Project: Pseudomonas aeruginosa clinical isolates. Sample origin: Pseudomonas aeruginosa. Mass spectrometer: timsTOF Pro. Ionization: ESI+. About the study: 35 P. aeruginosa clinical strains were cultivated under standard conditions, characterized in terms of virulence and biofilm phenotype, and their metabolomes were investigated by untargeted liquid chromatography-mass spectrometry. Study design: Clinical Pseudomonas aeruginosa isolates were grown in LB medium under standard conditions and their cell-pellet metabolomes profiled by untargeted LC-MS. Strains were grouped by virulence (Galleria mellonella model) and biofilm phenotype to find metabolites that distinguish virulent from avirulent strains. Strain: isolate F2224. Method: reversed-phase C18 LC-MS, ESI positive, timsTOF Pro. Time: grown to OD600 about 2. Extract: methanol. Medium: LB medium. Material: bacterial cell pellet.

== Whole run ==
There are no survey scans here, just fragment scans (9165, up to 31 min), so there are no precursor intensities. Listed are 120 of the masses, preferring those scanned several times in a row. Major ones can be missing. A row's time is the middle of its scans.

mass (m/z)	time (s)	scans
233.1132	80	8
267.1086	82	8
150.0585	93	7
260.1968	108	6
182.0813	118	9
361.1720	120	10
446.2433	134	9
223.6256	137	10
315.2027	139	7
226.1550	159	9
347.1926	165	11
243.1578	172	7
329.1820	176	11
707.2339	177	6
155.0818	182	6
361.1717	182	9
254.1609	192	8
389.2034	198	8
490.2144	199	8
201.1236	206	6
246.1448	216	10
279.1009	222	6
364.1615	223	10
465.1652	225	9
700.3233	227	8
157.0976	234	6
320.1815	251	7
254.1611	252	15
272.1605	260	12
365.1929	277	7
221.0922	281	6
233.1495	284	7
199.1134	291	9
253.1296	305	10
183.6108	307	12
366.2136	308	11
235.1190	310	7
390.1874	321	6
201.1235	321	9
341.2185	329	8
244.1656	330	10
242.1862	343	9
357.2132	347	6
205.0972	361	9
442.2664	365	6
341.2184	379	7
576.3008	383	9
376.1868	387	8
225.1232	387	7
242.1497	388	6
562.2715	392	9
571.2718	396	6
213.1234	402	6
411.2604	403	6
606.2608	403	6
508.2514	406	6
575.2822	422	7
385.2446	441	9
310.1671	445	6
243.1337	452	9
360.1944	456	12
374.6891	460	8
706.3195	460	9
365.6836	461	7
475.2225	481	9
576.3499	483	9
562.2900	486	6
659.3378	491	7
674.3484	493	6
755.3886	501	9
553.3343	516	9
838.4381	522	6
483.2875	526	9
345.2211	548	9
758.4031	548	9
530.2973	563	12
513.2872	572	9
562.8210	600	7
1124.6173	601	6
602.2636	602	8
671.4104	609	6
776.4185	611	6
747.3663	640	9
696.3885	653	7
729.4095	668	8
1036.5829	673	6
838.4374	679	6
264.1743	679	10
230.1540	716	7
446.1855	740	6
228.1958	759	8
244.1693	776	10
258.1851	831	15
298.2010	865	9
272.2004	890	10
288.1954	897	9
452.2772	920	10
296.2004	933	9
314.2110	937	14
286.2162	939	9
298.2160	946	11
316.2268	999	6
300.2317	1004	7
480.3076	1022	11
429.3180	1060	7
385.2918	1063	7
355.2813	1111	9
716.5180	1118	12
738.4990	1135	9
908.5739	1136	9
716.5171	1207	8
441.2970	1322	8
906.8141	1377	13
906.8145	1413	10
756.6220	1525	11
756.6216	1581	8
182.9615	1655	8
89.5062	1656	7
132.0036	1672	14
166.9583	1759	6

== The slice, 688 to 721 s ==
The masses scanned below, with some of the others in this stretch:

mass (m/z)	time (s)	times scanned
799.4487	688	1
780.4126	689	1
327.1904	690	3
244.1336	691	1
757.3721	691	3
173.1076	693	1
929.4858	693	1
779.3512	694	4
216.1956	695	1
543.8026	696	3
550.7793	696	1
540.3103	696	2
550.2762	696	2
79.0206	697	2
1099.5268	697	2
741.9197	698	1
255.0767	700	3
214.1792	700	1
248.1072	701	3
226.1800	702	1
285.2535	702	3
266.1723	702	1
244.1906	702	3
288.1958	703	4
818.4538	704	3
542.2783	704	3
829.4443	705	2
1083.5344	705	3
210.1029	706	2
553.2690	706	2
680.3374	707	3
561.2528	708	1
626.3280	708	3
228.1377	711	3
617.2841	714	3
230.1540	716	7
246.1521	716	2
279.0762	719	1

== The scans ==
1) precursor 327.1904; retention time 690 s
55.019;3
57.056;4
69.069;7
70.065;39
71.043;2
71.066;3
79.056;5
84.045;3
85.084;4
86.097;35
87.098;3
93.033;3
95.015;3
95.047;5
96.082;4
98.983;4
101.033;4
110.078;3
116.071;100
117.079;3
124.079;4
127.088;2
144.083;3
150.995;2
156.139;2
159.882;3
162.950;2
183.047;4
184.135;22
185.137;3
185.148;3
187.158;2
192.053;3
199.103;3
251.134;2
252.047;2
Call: Ion C16H27N2O5+, likely [M+H]+ of C16H26N2O5; structure open. Likely class: Carboxylic acids and derivatives. A better scan would help confirm this.
Fragment ions:
- 69.069 C5H9+
- 70.065 C4H8N+
- 86.097 C5H12N+
- 116.071 C5H10NO2+

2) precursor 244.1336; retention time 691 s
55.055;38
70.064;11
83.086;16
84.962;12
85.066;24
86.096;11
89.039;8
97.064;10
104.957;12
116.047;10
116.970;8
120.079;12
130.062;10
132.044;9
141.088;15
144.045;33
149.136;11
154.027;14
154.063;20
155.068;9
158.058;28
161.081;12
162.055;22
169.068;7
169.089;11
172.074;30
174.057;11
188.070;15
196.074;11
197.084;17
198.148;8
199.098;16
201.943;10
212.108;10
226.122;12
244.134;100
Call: The ion is C15H18NO2+.

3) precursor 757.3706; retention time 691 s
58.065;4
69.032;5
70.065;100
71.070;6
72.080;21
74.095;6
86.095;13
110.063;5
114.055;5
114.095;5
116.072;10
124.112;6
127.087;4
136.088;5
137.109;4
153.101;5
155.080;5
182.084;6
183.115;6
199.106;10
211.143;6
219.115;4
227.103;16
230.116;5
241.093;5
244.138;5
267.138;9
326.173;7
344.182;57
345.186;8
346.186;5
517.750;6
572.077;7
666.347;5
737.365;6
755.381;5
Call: Fragments with one fitting formula: 124.112 C8H14N+, 114.055 C5H8NO2+, 70.065 C4H8N+. Often a marker: 70.065 (proline immonium); isomers are possible.

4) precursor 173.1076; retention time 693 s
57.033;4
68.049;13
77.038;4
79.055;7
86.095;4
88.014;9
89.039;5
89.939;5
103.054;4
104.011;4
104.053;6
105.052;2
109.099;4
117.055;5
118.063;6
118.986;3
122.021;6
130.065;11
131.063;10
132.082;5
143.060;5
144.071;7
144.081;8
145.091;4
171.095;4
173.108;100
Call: Tentative composition C11H13N2+.

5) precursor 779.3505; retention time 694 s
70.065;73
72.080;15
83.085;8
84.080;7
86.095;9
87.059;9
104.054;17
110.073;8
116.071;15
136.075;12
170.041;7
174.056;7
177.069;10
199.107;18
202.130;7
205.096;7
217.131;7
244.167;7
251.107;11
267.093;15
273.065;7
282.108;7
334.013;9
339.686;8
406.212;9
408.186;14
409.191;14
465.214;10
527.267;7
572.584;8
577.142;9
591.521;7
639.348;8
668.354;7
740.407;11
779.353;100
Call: Fragments with one fitting formula: 116.071 C5H10NO2+, 83.085 C6H11+, 72.080 C4H10N+, 70.065 C4H8N+. Often a marker: 70.065 (proline immonium); isomers are possible.

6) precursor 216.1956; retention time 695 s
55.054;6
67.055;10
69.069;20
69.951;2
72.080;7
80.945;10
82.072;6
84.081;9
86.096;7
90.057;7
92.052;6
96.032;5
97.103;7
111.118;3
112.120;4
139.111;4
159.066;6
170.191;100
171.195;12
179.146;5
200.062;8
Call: Ion C12H26NO2+, likely [M+H]+ of C12H25NO2; structure open.
Fragment ions:
- 55.054 C4H7+ loss of C8H19NO2
- 67.055 C5H7+
- 69.069 C5H9+ loss of C7H17NO2
- 72.080 C4H10N+ loss of C8H16O2
- 84.081 C5H10N+ loss of C7H16O2
- 86.096 C5H12N+ loss of C7H14O2
- 170.191 C11H24N+ loss of CH2O2
Candidates for C12H25NO2 [M+H]+, with the chance of each:
- 2-aminododecanoic acid, CCCCCCCCCCC(N)C(=O)O, p=0.35
- not listed, p=0.65

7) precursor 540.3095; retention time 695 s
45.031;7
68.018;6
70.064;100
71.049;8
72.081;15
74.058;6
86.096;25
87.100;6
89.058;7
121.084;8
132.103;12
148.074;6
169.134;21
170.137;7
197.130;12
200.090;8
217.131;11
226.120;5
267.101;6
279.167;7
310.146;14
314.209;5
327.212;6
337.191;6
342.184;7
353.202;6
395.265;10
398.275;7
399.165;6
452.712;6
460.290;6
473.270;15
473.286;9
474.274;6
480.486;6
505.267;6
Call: Fragments with one fitting formula: 169.134 C9H17N2O+, 132.103 C6H14NO2+, 72.081 C4H10N+.

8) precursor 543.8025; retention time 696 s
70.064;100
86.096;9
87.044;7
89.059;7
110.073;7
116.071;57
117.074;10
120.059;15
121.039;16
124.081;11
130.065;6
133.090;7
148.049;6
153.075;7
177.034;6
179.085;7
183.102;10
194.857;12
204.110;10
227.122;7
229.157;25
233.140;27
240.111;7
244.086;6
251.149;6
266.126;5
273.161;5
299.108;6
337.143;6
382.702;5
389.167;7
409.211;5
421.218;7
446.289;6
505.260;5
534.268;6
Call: Fragments with one fitting formula: 130.065 C9H8N+, 116.071 C5H10NO2+, 87.044 C4H7O2+, 86.096 C5H12N+.

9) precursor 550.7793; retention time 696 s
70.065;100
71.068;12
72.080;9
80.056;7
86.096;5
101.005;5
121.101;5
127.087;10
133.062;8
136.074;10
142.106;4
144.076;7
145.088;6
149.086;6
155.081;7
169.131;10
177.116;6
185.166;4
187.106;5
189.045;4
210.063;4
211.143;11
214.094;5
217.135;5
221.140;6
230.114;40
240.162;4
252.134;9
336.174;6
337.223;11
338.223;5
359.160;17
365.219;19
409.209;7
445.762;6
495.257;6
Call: Fragments with one fitting formula: 144.076 C5H10N3O2+, 127.087 C6H11N2O+, 121.101 C9H13+, 70.065 C4H8N+. Often a marker: 70.065 (proline immonium); isomers are possible.

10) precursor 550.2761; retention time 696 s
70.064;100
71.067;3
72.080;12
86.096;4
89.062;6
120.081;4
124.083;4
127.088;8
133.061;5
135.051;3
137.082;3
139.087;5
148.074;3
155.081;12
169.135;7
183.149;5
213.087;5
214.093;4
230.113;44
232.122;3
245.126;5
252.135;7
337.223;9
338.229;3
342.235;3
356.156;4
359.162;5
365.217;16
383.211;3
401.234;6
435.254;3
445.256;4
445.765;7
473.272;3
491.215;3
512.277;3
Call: Fragments with one fitting formula: 169.135 C9H17N2O+, 72.080 C4H10N+.

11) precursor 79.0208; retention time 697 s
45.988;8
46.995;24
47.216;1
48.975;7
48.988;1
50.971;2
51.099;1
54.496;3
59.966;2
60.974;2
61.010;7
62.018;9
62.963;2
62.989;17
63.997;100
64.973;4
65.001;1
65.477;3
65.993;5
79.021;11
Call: Likely Dimethyl sulfoxide, C[S+](C)[O-] (C2H6OS, [M+H]+).
Fragment ions:
- 46.995 CH3S+ loss of CH4O
- 48.975 HOS+ loss of C2H6
- 61.010 C2H5S+ loss of H2O
- 79.021 C2H7OS+ precursor
Candidates for C2H6OS [M+H]+, with the chance of each:
- Dimethyl sulfoxide, C[S+](C)[O-], p=0.77
- not listed, p=0.23

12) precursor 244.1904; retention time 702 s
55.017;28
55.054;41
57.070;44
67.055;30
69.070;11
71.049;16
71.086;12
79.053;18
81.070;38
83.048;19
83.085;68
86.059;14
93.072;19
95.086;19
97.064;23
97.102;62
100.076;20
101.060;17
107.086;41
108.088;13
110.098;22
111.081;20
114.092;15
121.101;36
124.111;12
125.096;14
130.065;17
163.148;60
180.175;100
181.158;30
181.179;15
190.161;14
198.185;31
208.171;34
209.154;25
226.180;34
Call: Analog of Brassylic acid (O=C(O)CCCCCCCCCCCC(=O)O); mass difference -0.9840, +HN -O. So [M+H]+ of C13H25NO3. The scaffold is a hypothesis.
Fragment ions:
- 55.017 C3H3O+ loss of C10H23NO2
- 55.054 C4H7+ loss of C9H19NO3
- 57.070 C4H9+ loss of C9H17NO3
- 67.055 C5H7+ loss of C8H19NO3
- 69.070 C5H9+ loss of C8H17NO3
- 71.049 C4H7O+ loss of C9H19NO2
- 71.086 C5H11+ loss of C8H15NO3
- 79.053 C6H7+
- 81.070 C6H9+ loss of C7H17NO3
- 83.085 C6H11+ loss of C7H15NO3
- 95.086 C7H11+ loss of C6H15NO3
- 97.064 C6H9O+ loss of C7H17NO2
- 97.102 C7H13+ loss of C6H13NO3
- 100.076 C5H10NO+ loss of C8H16O2
- 101.060 C5H9O2+ loss of C8H17NO
- 107.086 C8H11+
- 111.081 C7H11O+ loss of C6H15NO2
- 114.092 C6H12NO+ loss of C7H14O2
- 121.101 C9H13+
- 124.111 C8H14N+ loss of C5H12O3
- 125.096 C8H13O+ loss of C5H13NO2
- 163.148 C12H19+
- 180.175 C12H22N+ loss of CH2O2 + H2O
- 198.185 C12H24NO+ loss of CH2O2
- 208.171 C13H22NO+ loss of 2 H2O
- 209.154 C13H21O2+ loss of H2O + NH3
- 226.180 C13H24NO2+ loss of H2O

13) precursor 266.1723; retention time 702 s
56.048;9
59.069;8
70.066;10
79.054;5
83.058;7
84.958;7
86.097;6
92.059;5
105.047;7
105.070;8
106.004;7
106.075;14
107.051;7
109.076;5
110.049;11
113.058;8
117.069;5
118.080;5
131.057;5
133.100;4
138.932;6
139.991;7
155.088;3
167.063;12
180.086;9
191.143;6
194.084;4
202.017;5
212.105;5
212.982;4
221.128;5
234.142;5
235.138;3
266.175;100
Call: Appears at about the same time as scan 12, and together they fit one molecule, C13H25NO3, as [M+H]+ there and [M+Na]+ here. That would make the ion C13H25NNaO3+.

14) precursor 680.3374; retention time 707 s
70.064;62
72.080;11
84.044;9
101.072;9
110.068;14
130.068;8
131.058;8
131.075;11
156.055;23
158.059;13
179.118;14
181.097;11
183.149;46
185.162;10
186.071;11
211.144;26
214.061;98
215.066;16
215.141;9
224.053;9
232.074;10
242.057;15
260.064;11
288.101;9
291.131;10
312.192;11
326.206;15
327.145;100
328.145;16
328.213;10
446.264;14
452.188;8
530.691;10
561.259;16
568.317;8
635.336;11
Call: Fragments with one fitting formula: 156.055 C9H6N3+, 70.064 C4H8N+. Often a marker: 70.064 (proline immonium); isomers are possible.

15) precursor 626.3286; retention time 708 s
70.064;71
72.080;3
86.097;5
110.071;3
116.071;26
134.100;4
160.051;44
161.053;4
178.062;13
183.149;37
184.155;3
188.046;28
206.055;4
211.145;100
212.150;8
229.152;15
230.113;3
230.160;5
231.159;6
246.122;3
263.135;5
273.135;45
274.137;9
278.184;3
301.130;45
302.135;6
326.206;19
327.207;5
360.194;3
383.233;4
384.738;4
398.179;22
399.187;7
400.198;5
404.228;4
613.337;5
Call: Ion C31H44N7O7+, likely [M+H]+ of C31H43N7O7; structure open. A better scan would help confirm this.
Fragment ions:
- 70.064 C4H8N+
- 86.097 C5H12N+
- 116.071 C5H10NO2+
- 160.051 C8H6N3O+
- 178.062 C8H8N3O2+
- 183.149 C10H19N2O+
- 188.046 C9H6N3O2+
- 211.145 C11H19N2O2+
- 231.159 C12H23O4+
- 263.135 C9H19N4O5+
- 398.179 C15H24N7O6+
- 400.198 C20H26N5O4+

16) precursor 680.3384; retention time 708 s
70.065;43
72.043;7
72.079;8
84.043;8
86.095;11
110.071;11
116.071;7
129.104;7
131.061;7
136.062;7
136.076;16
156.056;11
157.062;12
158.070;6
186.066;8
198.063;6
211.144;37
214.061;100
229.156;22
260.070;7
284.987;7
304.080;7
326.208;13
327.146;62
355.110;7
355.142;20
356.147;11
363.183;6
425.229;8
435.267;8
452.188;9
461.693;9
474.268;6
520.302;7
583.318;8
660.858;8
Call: Fragments with one fitting formula: 156.056 C9H6N3+, 116.071 C5H10NO2+, 110.071 C5H8N3+, 70.065 C4H8N+. Often a marker: 70.065 (proline immonium); isomers are possible.

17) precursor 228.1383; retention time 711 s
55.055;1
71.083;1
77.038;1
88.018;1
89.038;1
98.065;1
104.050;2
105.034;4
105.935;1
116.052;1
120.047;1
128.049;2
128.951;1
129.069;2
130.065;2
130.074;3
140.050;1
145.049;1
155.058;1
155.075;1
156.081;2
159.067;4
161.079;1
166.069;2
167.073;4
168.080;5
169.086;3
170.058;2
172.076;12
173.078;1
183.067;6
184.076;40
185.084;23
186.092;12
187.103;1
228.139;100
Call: Formula only (level 4): ion C15H18NO+; adduct uncertain.
Fragment ions:
- 104.050 C7H6N+ loss of C8H12O
- 105.034 C7H5O+ loss of C8H13N
- 128.049 C9H6N+ loss of C6H12O
- 130.065 C9H8N+ loss of C6H10O
- 156.081 C11H10N+ loss of C4H8O
- 172.076 C11H10NO+ loss of C4H8
- 184.076 C12H10NO+ loss of C3H8
- 185.084 C12H11NO+•
- 186.092 C12H12NO+ loss of C3H6
- 228.139 C15H18NO+ precursor

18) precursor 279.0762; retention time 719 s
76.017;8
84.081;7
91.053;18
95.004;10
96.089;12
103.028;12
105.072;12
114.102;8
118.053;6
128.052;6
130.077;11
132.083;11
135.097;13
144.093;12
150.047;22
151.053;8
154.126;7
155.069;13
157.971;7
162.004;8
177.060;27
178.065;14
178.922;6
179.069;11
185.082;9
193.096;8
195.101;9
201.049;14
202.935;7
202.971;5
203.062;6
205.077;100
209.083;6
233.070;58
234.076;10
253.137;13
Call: Tentative composition C16H11N2O3+.

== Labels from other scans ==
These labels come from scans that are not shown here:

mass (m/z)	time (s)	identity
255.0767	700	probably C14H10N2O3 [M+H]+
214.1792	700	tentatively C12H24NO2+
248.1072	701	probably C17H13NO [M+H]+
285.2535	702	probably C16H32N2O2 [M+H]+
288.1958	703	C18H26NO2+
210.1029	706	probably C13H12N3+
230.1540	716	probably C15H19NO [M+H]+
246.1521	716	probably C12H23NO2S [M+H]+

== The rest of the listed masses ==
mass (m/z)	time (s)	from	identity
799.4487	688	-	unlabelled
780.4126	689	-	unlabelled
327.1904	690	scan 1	probably C16H26N2O5 [M+H]+
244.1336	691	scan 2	probably C15H18NO2+
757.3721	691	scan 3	unlabelled
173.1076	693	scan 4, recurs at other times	tentatively C11H13N2+ (perhaps background, or a peak's tail)
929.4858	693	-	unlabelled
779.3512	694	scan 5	unlabelled
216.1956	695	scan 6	probably C12H25NO2 [M+H]+
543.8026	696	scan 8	unlabelled
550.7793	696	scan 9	unlabelled
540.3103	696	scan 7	unlabelled
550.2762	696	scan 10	unlabelled
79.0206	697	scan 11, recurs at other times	likely Dimethyl sulfoxide, C2H6OS [M+H]+, usually a lab contaminant (perhaps background, or a peak's tail)
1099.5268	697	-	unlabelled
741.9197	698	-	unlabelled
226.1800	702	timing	probably [M+H-H2O]+ of the molecule that gives 244.1906 (C13H25NO3)
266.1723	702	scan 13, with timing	probably [M+Na]+ of the molecule that gives 244.1906 (C13H25NO3)
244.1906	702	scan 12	probably C13H25NO3 [M+H]+
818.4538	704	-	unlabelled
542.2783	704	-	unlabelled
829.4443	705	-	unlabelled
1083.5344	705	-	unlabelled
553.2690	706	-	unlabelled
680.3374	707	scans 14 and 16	unlabelled
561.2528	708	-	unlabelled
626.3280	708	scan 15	probably C31H43N7O7 [M+H]+
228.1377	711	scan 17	C15H18NO+
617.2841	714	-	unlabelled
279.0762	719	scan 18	tentatively C16H11N2O3+

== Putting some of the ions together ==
- At 702 s, 3 masses probably come from one molecule, C13H25NO3: 244.1906 [M+H]+, 266.1723 [M+Na]+ and 226.1800 [M+H-H2O]+.